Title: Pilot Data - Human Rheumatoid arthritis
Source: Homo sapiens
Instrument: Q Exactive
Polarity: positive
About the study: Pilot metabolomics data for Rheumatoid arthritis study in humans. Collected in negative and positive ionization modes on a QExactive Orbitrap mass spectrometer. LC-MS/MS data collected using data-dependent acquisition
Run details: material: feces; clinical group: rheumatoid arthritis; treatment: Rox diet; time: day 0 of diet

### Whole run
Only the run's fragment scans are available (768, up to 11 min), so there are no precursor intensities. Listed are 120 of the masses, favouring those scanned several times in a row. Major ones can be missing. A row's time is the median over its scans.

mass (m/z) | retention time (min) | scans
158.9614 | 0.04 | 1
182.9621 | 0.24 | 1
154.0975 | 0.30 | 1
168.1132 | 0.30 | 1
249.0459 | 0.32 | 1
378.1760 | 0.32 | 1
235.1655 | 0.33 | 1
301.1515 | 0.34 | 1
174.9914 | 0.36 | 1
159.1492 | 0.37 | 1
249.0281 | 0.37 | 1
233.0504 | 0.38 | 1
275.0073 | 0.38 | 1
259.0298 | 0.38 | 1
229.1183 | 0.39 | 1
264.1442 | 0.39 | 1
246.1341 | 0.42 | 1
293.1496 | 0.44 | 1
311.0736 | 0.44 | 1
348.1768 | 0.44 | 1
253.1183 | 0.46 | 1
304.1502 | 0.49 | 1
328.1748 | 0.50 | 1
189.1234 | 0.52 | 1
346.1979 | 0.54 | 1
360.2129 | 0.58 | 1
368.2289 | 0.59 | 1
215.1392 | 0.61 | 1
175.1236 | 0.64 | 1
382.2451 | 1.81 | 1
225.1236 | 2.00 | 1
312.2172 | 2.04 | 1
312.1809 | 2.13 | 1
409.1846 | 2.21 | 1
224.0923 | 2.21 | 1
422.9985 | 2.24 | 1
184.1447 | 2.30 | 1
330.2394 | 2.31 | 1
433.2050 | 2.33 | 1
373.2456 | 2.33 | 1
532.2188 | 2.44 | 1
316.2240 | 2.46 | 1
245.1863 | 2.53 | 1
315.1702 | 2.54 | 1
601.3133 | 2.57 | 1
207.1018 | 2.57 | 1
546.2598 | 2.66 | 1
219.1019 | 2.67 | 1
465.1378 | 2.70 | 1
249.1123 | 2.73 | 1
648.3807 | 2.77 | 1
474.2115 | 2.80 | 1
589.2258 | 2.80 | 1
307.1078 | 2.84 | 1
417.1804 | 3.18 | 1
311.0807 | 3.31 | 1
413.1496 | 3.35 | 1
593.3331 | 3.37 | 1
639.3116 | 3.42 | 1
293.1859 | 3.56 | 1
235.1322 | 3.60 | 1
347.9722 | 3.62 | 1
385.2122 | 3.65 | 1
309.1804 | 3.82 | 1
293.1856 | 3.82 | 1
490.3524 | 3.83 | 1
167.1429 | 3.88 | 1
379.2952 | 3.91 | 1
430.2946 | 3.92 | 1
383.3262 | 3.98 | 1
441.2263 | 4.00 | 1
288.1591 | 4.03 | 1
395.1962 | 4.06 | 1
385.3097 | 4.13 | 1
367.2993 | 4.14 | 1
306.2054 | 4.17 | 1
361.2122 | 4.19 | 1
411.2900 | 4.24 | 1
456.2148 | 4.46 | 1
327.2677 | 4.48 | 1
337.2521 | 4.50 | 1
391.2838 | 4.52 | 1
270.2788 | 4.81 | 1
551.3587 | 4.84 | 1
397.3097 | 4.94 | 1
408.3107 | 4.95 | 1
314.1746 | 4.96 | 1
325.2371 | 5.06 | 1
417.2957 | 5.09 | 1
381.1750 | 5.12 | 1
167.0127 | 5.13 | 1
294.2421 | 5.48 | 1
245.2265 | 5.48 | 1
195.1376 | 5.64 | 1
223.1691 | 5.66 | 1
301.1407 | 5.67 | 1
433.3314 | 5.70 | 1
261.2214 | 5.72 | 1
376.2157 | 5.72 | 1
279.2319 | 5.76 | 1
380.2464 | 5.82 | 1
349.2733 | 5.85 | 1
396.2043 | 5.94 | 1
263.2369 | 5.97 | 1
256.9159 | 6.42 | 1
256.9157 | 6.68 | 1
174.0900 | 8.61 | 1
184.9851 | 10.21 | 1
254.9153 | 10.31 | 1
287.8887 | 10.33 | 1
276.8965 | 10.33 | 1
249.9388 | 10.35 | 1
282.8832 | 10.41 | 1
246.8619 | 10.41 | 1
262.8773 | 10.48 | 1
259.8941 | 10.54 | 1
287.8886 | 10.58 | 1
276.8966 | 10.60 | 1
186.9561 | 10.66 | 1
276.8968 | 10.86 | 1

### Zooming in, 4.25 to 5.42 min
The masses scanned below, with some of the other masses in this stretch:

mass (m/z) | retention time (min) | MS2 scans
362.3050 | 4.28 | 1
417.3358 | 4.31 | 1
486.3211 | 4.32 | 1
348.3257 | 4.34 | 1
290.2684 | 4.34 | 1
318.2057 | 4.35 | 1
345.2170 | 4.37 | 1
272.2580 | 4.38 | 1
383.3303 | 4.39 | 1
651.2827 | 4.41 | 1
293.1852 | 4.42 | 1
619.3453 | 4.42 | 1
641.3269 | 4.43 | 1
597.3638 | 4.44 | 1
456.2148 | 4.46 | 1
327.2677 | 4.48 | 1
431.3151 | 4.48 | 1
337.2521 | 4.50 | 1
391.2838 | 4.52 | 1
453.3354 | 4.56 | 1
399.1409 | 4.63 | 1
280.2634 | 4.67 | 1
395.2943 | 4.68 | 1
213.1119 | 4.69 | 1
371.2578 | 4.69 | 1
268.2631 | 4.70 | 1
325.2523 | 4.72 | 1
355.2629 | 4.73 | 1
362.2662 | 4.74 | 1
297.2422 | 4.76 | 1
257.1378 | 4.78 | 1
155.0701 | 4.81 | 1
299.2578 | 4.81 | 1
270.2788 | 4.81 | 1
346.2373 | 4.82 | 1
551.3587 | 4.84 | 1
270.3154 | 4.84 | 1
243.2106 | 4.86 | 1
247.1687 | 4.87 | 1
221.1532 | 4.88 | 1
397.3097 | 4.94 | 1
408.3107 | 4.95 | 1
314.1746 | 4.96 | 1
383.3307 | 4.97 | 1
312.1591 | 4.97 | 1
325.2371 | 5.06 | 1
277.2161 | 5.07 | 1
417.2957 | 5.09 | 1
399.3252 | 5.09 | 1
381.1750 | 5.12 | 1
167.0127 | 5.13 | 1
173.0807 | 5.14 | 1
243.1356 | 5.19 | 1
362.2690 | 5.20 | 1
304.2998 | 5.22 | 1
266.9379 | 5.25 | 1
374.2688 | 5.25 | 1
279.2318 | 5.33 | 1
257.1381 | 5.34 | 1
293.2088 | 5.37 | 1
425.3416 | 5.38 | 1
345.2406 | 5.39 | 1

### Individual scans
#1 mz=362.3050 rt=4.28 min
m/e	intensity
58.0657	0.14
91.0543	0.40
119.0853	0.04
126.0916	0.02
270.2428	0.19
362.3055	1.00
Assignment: Ion formula C23H40NO2+; adduct and structure open. Confidence 1.00.
Annotated peaks:
m/z 58.0657 C3H8N+
m/z 91.0543 C7H7+
m/z 119.0853 C9H11+
m/z 126.0916 C7H12NO+
m/z 270.2428 C16H32NO2+
m/z 362.3055 precursor

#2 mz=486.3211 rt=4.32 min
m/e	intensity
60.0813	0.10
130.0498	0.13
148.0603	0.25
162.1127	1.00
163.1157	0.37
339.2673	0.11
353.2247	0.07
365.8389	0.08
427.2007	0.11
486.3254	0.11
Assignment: Tentatively Glu-DCA, CC(CCC(=O)NC(CCC(=O)O)C(=O)O)C1CCC2C3CCC4CC(O)CCC4(C)C3CC(O)C12C or a related isomer (C29H47NO7, [M+H-2H2O]+). Confidence 0.68. Likely class: Steroids and steroid derivatives. This scan alone may not settle the call.
Annotated peaks:
m/z 60.0813 C3H10N+
m/z 130.0498 C5H8NO3+
m/z 148.0603 C5H10NO4+
m/z 162.1127 C7H16NO3+
m/z 339.2673 C24H35O+
m/z 486.3254 precursor
Possible structures for C29H47NO7 [M+H-2H2O]+ (probability):
Glu-DCA, CC(CCC(=O)NC(CCC(=O)O)C(=O)O)C1CCC2C3CCC4CC(O)CCC4(C)C3CC(O)C12C, p=0.25
Glutamate conjugated chenodeoxycholic acid, CC(CCC(=O)NC(CCC(=O)O)C(=O)O)C1CCC2C3C(O)CC4CC(O)CCC4(C)C3CCC12C, p=0.16
something else, p=0.59

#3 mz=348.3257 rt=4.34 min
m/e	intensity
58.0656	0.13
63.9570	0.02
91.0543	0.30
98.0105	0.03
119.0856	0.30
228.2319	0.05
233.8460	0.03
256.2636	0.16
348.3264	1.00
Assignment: Ion formula C23H42NO+; adduct and structure open. Confidence 0.99.
Annotated peaks:
m/z 58.0656 C3H8N+
m/z 91.0543 C7H7+
m/z 119.0856 C9H11+
m/z 228.2319 C14H30NO+
m/z 256.2636 C16H34NO+
m/z 348.3264 precursor

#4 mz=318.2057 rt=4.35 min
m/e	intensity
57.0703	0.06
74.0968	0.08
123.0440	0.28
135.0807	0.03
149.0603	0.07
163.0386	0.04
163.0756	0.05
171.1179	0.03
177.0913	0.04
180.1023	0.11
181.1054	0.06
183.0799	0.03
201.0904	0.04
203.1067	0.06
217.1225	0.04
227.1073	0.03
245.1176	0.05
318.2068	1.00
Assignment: Ion formula C19H28NO3+; adduct and structure open. Confidence 1.00. Likely class: Phenols.
Annotated peaks:
m/z 57.0703 C4H9+
m/z 74.0968 C4H12N+
m/z 123.0440 C7H7O2+
m/z 135.0807 C9H11O+
m/z 149.0603 C9H9O2+
m/z 163.0386 C9H7O3+
m/z 163.0756 C10H11O2+
m/z 171.1179 C13H15+
m/z 177.0913 C11H13O2+
m/z 180.1023 C10H14NO2+
m/z 201.0904 C13H13O2+
m/z 203.1067 C13H15O2+
m/z 217.1225 C14H17O2+
m/z 245.1176 C15H17O3+
m/z 318.2068 precursor

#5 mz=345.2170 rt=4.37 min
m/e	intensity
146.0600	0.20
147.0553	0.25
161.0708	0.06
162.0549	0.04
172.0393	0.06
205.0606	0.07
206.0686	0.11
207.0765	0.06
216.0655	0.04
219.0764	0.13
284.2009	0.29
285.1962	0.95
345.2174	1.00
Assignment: Likely formula C20H28N2O3 ([M+H]+, ion C20H29N2O3+). Confidence 0.86.
Annotated peaks:
m/z 146.0600 C9H8NO+
m/z 147.0553 C8H7N2O+
m/z 161.0708 C9H9N2O+
m/z 162.0549 C9H8NO2+
m/z 172.0393 C10H6NO2+
m/z 205.0606 C10H9N2O3+
m/z 206.0686 C10H10N2O3+•
m/z 207.0765 C10H11N2O3+
m/z 216.0655 C12H10NO3+
m/z 219.0764 C11H11N2O3+
m/z 284.2009 C19H26NO+
m/z 285.1962 C18H25N2O+
m/z 345.2174 precursor

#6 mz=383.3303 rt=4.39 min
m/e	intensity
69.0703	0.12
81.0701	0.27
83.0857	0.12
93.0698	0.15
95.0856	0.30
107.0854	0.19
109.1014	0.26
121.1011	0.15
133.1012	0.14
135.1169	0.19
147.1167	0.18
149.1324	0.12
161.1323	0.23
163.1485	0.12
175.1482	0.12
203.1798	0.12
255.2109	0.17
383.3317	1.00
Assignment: Ion formula C27H43O+; adduct and structure open. Confidence 1.00. Likely class: Steroids and steroid derivatives.
Annotated peaks:
m/z 69.0703 C5H9+
m/z 81.0701 C6H9+
m/z 83.0857 C6H11+
m/z 93.0698 C7H9+
m/z 95.0856 C7H11+
m/z 107.0854 C8H11+
m/z 109.1014 C8H13+
m/z 121.1011 C9H13+
m/z 133.1012 C10H13+
m/z 135.1169 C10H15+
m/z 147.1167 C11H15+
m/z 149.1324 C11H17+
m/z 161.1323 C12H17+
m/z 163.1485 C12H19+
m/z 175.1482 C13H19+
m/z 203.1798 C15H23+
m/z 255.2109 C19H27+
m/z 383.3317 precursor

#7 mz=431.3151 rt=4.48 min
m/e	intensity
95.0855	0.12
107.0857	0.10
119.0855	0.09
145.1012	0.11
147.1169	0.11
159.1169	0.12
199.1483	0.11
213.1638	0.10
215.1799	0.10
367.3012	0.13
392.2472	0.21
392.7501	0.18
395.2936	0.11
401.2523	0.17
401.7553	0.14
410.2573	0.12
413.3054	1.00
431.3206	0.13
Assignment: Ion formula C27H43O4+; adduct and structure open. Confidence 0.99. Likely class: Steroids and steroid derivatives.
Annotated peaks:
m/z 95.0855 C7H11+
m/z 107.0857 C8H11+
m/z 119.0855 C9H11+
m/z 145.1012 C11H13+
m/z 147.1169 C11H15+
m/z 159.1169 C12H15+
m/z 199.1483 C15H19+
m/z 213.1638 C16H21+
m/z 215.1799 C16H23+
m/z 395.2936 C27H39O2+
m/z 413.3054 C27H41O3+
m/z 431.3206 precursor

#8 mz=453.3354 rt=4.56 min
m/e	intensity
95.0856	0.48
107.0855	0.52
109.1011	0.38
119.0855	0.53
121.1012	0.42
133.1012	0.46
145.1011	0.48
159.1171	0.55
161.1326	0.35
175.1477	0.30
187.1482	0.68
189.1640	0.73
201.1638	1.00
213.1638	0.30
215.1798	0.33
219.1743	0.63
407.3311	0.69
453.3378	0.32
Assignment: Ion formula C30H45O3+; adduct and structure open. Confidence 1.00. Likely class: Prenol lipids.
Annotated peaks:
m/z 95.0856 C7H11+
m/z 107.0855 C8H11+
m/z 109.1011 C8H13+
m/z 119.0855 C9H11+
m/z 121.1012 C9H13+
m/z 133.1012 C10H13+
m/z 145.1011 C11H13+
m/z 159.1171 C12H15+
m/z 161.1326 C12H17+
m/z 175.1477 C13H19+
m/z 187.1482 C14H19+
m/z 189.1640 C14H21+
m/z 201.1638 C15H21+
m/z 213.1638 C16H21+
m/z 215.1798 C16H23+
m/z 219.1743 C15H23O+
m/z 407.3311 C29H43O+
m/z 453.3378 precursor

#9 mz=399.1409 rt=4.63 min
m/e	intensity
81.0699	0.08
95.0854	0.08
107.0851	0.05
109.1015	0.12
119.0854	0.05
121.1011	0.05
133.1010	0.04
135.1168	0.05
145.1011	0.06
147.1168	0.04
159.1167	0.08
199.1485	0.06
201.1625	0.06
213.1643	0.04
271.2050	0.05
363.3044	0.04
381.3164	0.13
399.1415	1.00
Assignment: Best ion formula, uncertain: C20H24NaO7+. Confidence 0.84.
Annotated peaks:
m/z 81.0699 C6H9+
m/z 95.0854 C7H11+
m/z 107.0851 C8H11+
m/z 109.1015 C8H13+
m/z 119.0854 C9H11+
m/z 121.1011 C9H13+
m/z 133.1010 C10H13+
m/z 135.1168 C10H15+
m/z 145.1011 C11H13+
m/z 147.1168 C11H15+
m/z 159.1167 C12H15+
m/z 199.1485 C15H19+
m/z 213.1643 C16H21+
m/z 399.1415 precursor
Possible structures for C20H24O7 [M+Na]+ (probability):
Tripdiolide, CC(C)C12OC1C1OC13C1(C)CC(O)C4=C(COC4=O)C1CC1OC13C2O, p=0.27
something else, p=0.73

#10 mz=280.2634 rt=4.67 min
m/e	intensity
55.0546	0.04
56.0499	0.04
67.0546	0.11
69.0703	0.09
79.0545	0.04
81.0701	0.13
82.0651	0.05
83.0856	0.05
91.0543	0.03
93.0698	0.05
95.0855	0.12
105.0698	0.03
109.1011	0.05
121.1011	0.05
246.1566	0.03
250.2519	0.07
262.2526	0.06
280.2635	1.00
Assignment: Ion formula C18H34NO+; adduct and structure open. Confidence 0.99.
Annotated peaks:
m/z 55.0546 C4H7+
m/z 56.0499 C3H6N+
m/z 67.0546 C5H7+
m/z 69.0703 C5H9+
m/z 79.0545 C6H7+
m/z 81.0701 C6H9+
m/z 82.0651 C5H8N+
m/z 83.0856 C6H11+
m/z 91.0543 C7H7+
m/z 93.0698 C7H9+
m/z 95.0855 C7H11+
m/z 105.0698 C8H9+
m/z 109.1011 C8H13+
m/z 121.1011 C9H13+
m/z 262.2526 C18H32N+
m/z 280.2635 precursor

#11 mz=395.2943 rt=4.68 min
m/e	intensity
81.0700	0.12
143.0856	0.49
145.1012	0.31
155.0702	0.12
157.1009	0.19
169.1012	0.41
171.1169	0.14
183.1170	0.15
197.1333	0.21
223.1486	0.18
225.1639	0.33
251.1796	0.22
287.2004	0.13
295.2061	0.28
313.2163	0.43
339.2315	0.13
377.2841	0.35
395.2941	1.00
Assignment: Ion formula C27H39O2+; adduct and structure open. Confidence 0.99. Likely class: Steroids and steroid derivatives.
Annotated peaks:
m/z 81.0700 C6H9+
m/z 143.0856 C11H11+
m/z 145.1012 C11H13+
m/z 157.1009 C12H13+
m/z 169.1012 C13H13+
m/z 171.1169 C13H15+
m/z 183.1170 C14H15+
m/z 197.1333 C15H17+
m/z 223.1486 C17H19+
m/z 225.1639 C17H21+
m/z 251.1796 C19H23+
m/z 287.2004 C19H27O2+
m/z 295.2061 C21H27O+
m/z 313.2163 C21H29O2+
m/z 339.2315 C23H31O2+
m/z 377.2841 C27H37O+
m/z 395.2941 precursor

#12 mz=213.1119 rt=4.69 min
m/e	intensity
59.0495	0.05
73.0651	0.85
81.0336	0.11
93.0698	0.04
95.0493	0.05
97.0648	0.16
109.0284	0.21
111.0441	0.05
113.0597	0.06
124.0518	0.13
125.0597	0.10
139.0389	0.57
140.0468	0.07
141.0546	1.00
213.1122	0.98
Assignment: Ion formula C11H17O4+; adduct and structure open. Confidence 0.99.
Annotated peaks:
m/z 59.0495 C3H7O+
m/z 73.0651 C4H9O+
m/z 81.0336 C5H5O+
m/z 93.0698 C7H9+
m/z 95.0493 C6H7O+
m/z 97.0648 C6H9O+
m/z 109.0284 C6H5O2+
m/z 111.0441 C6H7O2+
m/z 113.0597 C6H9O2+
m/z 124.0518 C7H8O2+•
m/z 125.0597 C7H9O2+
m/z 139.0389 C7H7O3+
m/z 141.0546 C7H9O3+
m/z 213.1122 precursor

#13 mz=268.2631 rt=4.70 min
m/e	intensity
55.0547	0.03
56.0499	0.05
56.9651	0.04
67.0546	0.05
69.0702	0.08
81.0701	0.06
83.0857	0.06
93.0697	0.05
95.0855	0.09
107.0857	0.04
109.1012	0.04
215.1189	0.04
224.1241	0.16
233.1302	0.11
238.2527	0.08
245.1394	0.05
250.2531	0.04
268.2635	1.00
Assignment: Ion formula C17H34NO+; adduct and structure open. Confidence 1.00.
Annotated peaks:
m/z 55.0547 C4H7+
m/z 56.0499 C3H6N+
m/z 67.0546 C5H7+
m/z 69.0702 C5H9+
m/z 81.0701 C6H9+
m/z 83.0857 C6H11+
m/z 93.0697 C7H9+
m/z 95.0855 C7H11+
m/z 107.0857 C8H11+
m/z 109.1012 C8H13+
m/z 238.2527 C16H32N+
m/z 250.2531 C17H32N+
m/z 268.2635 precursor

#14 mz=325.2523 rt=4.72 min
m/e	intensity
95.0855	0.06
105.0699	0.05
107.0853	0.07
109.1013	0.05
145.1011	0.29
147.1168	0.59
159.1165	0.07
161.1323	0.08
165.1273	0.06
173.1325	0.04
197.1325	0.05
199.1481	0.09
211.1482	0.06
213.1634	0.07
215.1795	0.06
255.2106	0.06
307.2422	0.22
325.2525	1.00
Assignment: Ion formula C23H33O+; adduct and structure open. Confidence 0.99.
Annotated peaks:
m/z 95.0855 C7H11+
m/z 105.0699 C8H9+
m/z 107.0853 C8H11+
m/z 109.1013 C8H13+
m/z 145.1011 C11H13+
m/z 147.1168 C11H15+
m/z 159.1165 C12H15+
m/z 161.1323 C12H17+
m/z 165.1273 C11H17O+
m/z 173.1325 C13H17+
m/z 197.1325 C15H17+
m/z 199.1481 C15H19+
m/z 211.1482 C16H19+
m/z 213.1634 C16H21+
m/z 215.1795 C16H23+
m/z 255.2106 C19H27+
m/z 307.2422 C23H31+
m/z 325.2525 precursor

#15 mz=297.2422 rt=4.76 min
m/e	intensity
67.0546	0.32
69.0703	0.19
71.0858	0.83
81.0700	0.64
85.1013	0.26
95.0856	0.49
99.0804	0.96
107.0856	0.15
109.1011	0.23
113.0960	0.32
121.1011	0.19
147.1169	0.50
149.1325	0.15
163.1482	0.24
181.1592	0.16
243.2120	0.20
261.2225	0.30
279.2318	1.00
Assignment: Ion formula C18H33O3+; adduct and structure open. Confidence 1.00.
Annotated peaks:
m/z 67.0546 C5H7+
m/z 69.0703 C5H9+
m/z 71.0858 C5H11+
m/z 81.0700 C6H9+
m/z 85.1013 C6H13+
m/z 95.0856 C7H11+
m/z 99.0804 C6H11O+
m/z 107.0856 C8H11+
m/z 109.1011 C8H13+
m/z 113.0960 C7H13O+
m/z 121.1011 C9H13+
m/z 147.1169 C11H15+
m/z 149.1325 C11H17+
m/z 163.1482 C12H19+
m/z 181.1592 C12H21O+
m/z 279.2318 C18H31O2+

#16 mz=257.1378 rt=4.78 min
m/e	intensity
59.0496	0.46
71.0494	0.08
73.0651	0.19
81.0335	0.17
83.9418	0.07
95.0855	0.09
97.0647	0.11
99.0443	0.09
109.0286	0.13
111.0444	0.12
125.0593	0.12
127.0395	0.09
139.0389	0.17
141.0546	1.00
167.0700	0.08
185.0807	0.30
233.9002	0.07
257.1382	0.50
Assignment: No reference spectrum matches. Candidate ion formulas, none certain: C13H21O5+ 0.83. If right, neutral C13H20O5, [M+H]+. Assuming C13H21O5+: fragments: 185.0807 C9H13O4+, 167.0700 C9H11O3+, 141.0546 C7H9O3+, 139.0389 C7H7O3+, 127.0395 C6H7O3+, 125.0593 C7H9O2+, 111.0444 C6H7O2+, 109.0286 C6H5O2+, 99.0443 C5H7O2+, 97.0647 C6H9O+, 95.0855 C7H11+, 81.0335 C5H5O+, 73.0651 C4H9O+, 71.0494 C4H7O+, 59.0496 C3H7O+.

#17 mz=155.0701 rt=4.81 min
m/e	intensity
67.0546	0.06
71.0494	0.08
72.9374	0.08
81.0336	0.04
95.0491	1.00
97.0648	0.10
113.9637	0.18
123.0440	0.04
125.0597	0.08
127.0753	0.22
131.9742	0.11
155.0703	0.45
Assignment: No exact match. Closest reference: 3,4-Dimethoxy-5-hydroxybenzaldehyde, COc1cc(C=O)cc(O)c1OC ([M+H]+ 183.0652), shifted by -27.9949 (-CO). Ion C8H11O3+, neutral C8H10O3. Treat the relationship as a lead only.
Annotated peaks:
m/z 67.0546 C5H7+
m/z 95.0491 C6H7O+
m/z 123.0440 C7H7O2+
m/z 127.0753 C7H11O2+
m/z 155.0703 precursor

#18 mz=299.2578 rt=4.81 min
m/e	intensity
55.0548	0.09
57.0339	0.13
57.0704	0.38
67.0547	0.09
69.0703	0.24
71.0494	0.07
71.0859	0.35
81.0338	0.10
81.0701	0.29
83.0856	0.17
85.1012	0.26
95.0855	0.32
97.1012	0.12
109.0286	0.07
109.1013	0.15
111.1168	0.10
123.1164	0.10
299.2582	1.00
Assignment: Ion formula C18H35O3+; adduct and structure open. Confidence 1.00. Likely class: Glycerolipids.
Annotated peaks:
m/z 55.0548 C4H7+
m/z 57.0339 C3H5O+
m/z 57.0704 C4H9+
m/z 67.0547 C5H7+
m/z 69.0703 C5H9+
m/z 71.0494 C4H7O+
m/z 71.0859 C5H11+
m/z 81.0338 C5H5O+
m/z 81.0701 C6H9+
m/z 83.0856 C6H11+
m/z 85.1012 C6H13+
m/z 95.0855 C7H11+
m/z 97.1012 C7H13+
m/z 109.1013 C8H13+
m/z 111.1168 C8H15+
m/z 123.1164 C9H15+
m/z 299.2582 precursor

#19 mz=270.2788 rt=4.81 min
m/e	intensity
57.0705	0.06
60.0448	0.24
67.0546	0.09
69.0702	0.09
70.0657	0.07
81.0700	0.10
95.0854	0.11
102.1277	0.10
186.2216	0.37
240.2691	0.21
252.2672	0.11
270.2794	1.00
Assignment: Likely formula C17H35NO ([M+H]+, ion C17H36NO+). Confidence 0.82.
Annotated peaks:
m/z 57.0705 C4H9+
m/z 60.0448 C2H6NO+
m/z 67.0546 C5H7+
m/z 69.0702 C5H9+
m/z 70.0657 C4H8N+
m/z 81.0700 C6H9+
m/z 95.0854 C7H11+
m/z 102.1277 C6H16N+
m/z 186.2216 C12H28N+
m/z 240.2691 C16H34N+
m/z 270.2794 precursor
Possible structures for C17H35NO [M+H]+ (probability):
2-aminoheptadec-3-en-1-ol, CCCCCCCCCCCCCC=CC(N)CO, p=0.18
something else, p=0.82

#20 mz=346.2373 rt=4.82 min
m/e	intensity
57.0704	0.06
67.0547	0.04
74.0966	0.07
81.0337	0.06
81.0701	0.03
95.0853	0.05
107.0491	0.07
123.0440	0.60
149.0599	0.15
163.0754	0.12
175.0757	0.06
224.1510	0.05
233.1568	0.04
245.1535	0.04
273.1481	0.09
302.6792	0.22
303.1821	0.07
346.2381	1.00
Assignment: Likely formula C21H31NO3 ([M+H]+, ion C21H32NO3+). Confidence 0.94.
Annotated peaks:
m/z 57.0704 C4H9+
m/z 67.0547 C5H7+
m/z 74.0966 C4H12N+
m/z 81.0337 C5H5O+
m/z 81.0701 C6H9+
m/z 95.0853 C7H11+
m/z 107.0491 C7H7O+
m/z 123.0440 C7H7O2+
m/z 149.0599 C9H9O2+
m/z 163.0754 C10H11O2+
m/z 175.0757 C11H11O2+
m/z 245.1535 C16H21O2+
m/z 273.1481 C17H21O3+
m/z 303.1821 C18H25NO3+•
m/z 346.2381 precursor
Possible structures for C21H31NO3 [M+H]+ (probability):
CC(C)CNC(=O)C=CC=CCCCCCCc1ccc(O)c(O)c1 (in silico), p=0.23
something else, p=0.77

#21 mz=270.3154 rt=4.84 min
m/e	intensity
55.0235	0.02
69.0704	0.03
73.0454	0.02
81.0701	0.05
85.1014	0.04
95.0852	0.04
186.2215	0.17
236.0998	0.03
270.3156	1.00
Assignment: Ion formula C18H40N+; adduct and structure open. Confidence 0.99. Likely class: Organonitrogen compounds.
Annotated peaks:
m/z 69.0704 C5H9+
m/z 85.1014 C6H13+
m/z 186.2215 C12H28N+
m/z 270.3156 precursor

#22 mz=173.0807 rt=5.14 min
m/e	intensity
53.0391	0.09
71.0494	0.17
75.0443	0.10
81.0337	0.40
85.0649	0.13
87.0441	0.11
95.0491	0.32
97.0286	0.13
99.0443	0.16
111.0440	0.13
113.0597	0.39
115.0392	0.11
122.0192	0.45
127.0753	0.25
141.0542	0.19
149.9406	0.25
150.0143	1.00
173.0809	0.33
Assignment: Best ion formula, uncertain: C8H13O4+. Confidence 0.64.
Annotated peaks:
m/z 53.0391 C4H5+
m/z 71.0494 C4H7O+
m/z 75.0443 C3H7O2+
m/z 81.0337 C5H5O+
m/z 85.0649 C5H9O+
m/z 87.0441 C4H7O2+
m/z 95.0491 C6H7O+
m/z 97.0286 C5H5O2+
m/z 99.0443 C5H7O2+
m/z 111.0440 C6H7O2+
m/z 113.0597 C6H9O2+
m/z 115.0392 C5H7O3+
m/z 127.0753 C7H11O2+
m/z 141.0542 C7H9O3+
m/z 173.0809 precursor

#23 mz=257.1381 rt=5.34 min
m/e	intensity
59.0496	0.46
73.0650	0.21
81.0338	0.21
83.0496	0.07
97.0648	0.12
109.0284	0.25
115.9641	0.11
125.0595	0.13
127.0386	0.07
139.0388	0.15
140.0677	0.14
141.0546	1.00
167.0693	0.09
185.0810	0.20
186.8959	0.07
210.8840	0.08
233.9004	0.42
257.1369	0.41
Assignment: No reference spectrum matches. No confident formula. Small ions: 141.0546 C7H9O3+, 139.0388 C7H7O3+, 127.0386 C6H7O3+, 125.0595 C7H9O2+, 109.0284 C6H5O2+, 97.0648 C6H9O+, 83.0496 C5H7O+, 81.0338 C5H5O+, 73.0650 C4H9O+, 59.0496 C3H7O+.

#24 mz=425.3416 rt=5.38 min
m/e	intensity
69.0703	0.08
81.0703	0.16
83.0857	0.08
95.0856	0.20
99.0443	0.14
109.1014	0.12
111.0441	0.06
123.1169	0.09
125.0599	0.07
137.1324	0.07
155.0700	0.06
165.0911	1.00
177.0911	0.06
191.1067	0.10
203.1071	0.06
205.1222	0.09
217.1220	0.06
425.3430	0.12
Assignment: Tentatively alpha-Tocotrienol, CC(C)=CCCC(C)=CCCC(C)=CCCC1(C)CCc2c(C)c(O)c(C)c(C)c2O1 (C29H44O2, [M+H]+). Confidence 0.63. Likely class: Prenol lipids.
Annotated peaks:
m/z 69.0703 C5H9+
m/z 81.0703 C6H9+
m/z 83.0857 C6H11+
m/z 95.0856 C7H11+
m/z 99.0443 C5H7O2+
m/z 109.1014 C8H13+
m/z 111.0441 C6H7O2+
m/z 123.1169 C9H15+
m/z 125.0599 C7H9O2+
m/z 137.1324 C10H17+
m/z 165.0911 C10H13O2+
m/z 177.0911 C11H13O2+
m/z 191.1067 C12H15O2+
m/z 203.1071 C13H15O2+
m/z 205.1222 C13H17O2+
m/z 217.1220 C14H17O2+
m/z 425.3430 precursor
Possible structures for C29H44O2 [M+H]+ (probability):
alpha-Tocotrienol, CC(C)=CCCC(C)=CCCC(C)=CCCC1(C)CCc2c(C)c(O)c(C)c(C)c2O1, p=0.63
C=CC(=C(C)CCC=C(C)CCCC(C)C)C1(C)CCc2c(C)c(O)c(C)c(C)c2O1, p=0.03
something else, p=0.34

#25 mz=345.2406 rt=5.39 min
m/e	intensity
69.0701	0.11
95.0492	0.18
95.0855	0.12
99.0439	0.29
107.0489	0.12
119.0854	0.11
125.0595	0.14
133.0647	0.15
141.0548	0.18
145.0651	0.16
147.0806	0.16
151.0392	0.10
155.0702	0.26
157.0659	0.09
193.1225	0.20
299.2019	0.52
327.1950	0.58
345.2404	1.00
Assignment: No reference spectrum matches. No confident formula. Small ions: 155.0702 C8H11O3+, 141.0548 C7H9O3+, 125.0595 C7H9O2+, 119.0854 C9H11+, 107.0489 C7H7O+, 99.0439 C5H7O2+, 95.0855 C7H11+, 95.0492 C6H7O+, 69.0701 C5H9+.

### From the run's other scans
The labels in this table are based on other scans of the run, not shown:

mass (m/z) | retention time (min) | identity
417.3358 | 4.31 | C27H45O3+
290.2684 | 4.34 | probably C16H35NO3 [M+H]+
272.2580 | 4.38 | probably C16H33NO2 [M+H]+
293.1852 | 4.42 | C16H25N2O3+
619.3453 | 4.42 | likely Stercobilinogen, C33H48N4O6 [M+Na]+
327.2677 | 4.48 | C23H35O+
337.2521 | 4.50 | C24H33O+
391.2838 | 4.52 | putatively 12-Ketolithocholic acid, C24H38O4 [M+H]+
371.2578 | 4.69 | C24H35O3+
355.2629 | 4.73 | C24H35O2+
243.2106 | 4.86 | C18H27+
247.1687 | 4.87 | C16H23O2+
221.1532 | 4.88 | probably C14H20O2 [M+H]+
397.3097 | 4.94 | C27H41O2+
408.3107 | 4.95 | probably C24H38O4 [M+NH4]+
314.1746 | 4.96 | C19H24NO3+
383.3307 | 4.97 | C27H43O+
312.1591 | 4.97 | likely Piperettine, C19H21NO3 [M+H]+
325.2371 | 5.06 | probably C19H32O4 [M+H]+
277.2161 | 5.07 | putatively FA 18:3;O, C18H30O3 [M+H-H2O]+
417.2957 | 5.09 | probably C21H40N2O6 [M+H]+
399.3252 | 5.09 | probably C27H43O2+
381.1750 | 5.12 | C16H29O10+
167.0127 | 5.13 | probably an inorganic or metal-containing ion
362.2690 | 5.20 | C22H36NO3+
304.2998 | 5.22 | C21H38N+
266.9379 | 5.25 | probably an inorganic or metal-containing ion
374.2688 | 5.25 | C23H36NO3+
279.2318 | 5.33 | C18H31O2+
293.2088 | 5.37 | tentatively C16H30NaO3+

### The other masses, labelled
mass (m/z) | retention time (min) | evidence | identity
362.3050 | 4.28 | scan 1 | C23H40NO2+
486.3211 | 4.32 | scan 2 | tentatively Glu-DCA or an isomer, C29H47NO7 [M+H-2H2O]+
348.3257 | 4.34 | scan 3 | C23H42NO+
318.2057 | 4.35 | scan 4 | C19H28NO3+
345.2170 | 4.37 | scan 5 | probably C20H28N2O3 [M+H]+
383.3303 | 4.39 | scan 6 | C27H43O+
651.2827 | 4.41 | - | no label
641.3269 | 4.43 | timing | probably [M+2Na-H]+ of the molecule that gives 619.3453 (likely Stercobilinogen)
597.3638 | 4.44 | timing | probably [M+H]+ of the molecule that gives 619.3453 (likely Stercobilinogen)
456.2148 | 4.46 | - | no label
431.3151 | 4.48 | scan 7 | C27H43O4+
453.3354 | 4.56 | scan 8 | C30H45O3+
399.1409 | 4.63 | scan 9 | tentatively C20H24NaO7+
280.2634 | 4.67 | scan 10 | C18H34NO+
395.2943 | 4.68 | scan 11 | C27H39O2+
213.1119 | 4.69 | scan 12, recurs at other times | C11H17O4+ (perhaps background, or a peak's tail)
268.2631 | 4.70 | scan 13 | C17H34NO+
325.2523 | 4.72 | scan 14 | C23H33O+
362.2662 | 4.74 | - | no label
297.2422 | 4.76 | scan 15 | C18H33O3+
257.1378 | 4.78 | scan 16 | no label
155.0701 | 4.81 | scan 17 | probably C8H10O3 [M+H]+
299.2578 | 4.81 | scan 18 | C18H35O3+
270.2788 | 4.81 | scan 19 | probably C17H35NO [M+H]+
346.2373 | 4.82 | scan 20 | probably C21H31NO3 [M+H]+
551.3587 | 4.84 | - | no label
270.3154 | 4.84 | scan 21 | C18H40N+
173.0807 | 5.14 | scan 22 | tentatively C8H13O4+
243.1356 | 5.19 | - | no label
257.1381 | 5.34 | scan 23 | no label
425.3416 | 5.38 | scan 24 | tentatively alpha-Tocotrienol, C29H44O2 [M+H]+
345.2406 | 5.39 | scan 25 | no label

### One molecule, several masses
- At 4.42 min, 3 masses probably come from one molecule, likely Stercobilinogen (C33H48N4O6): 619.3453 [M+Na]+, 597.3638 [M+H]+ and 641.3269 [M+2Na-H]+.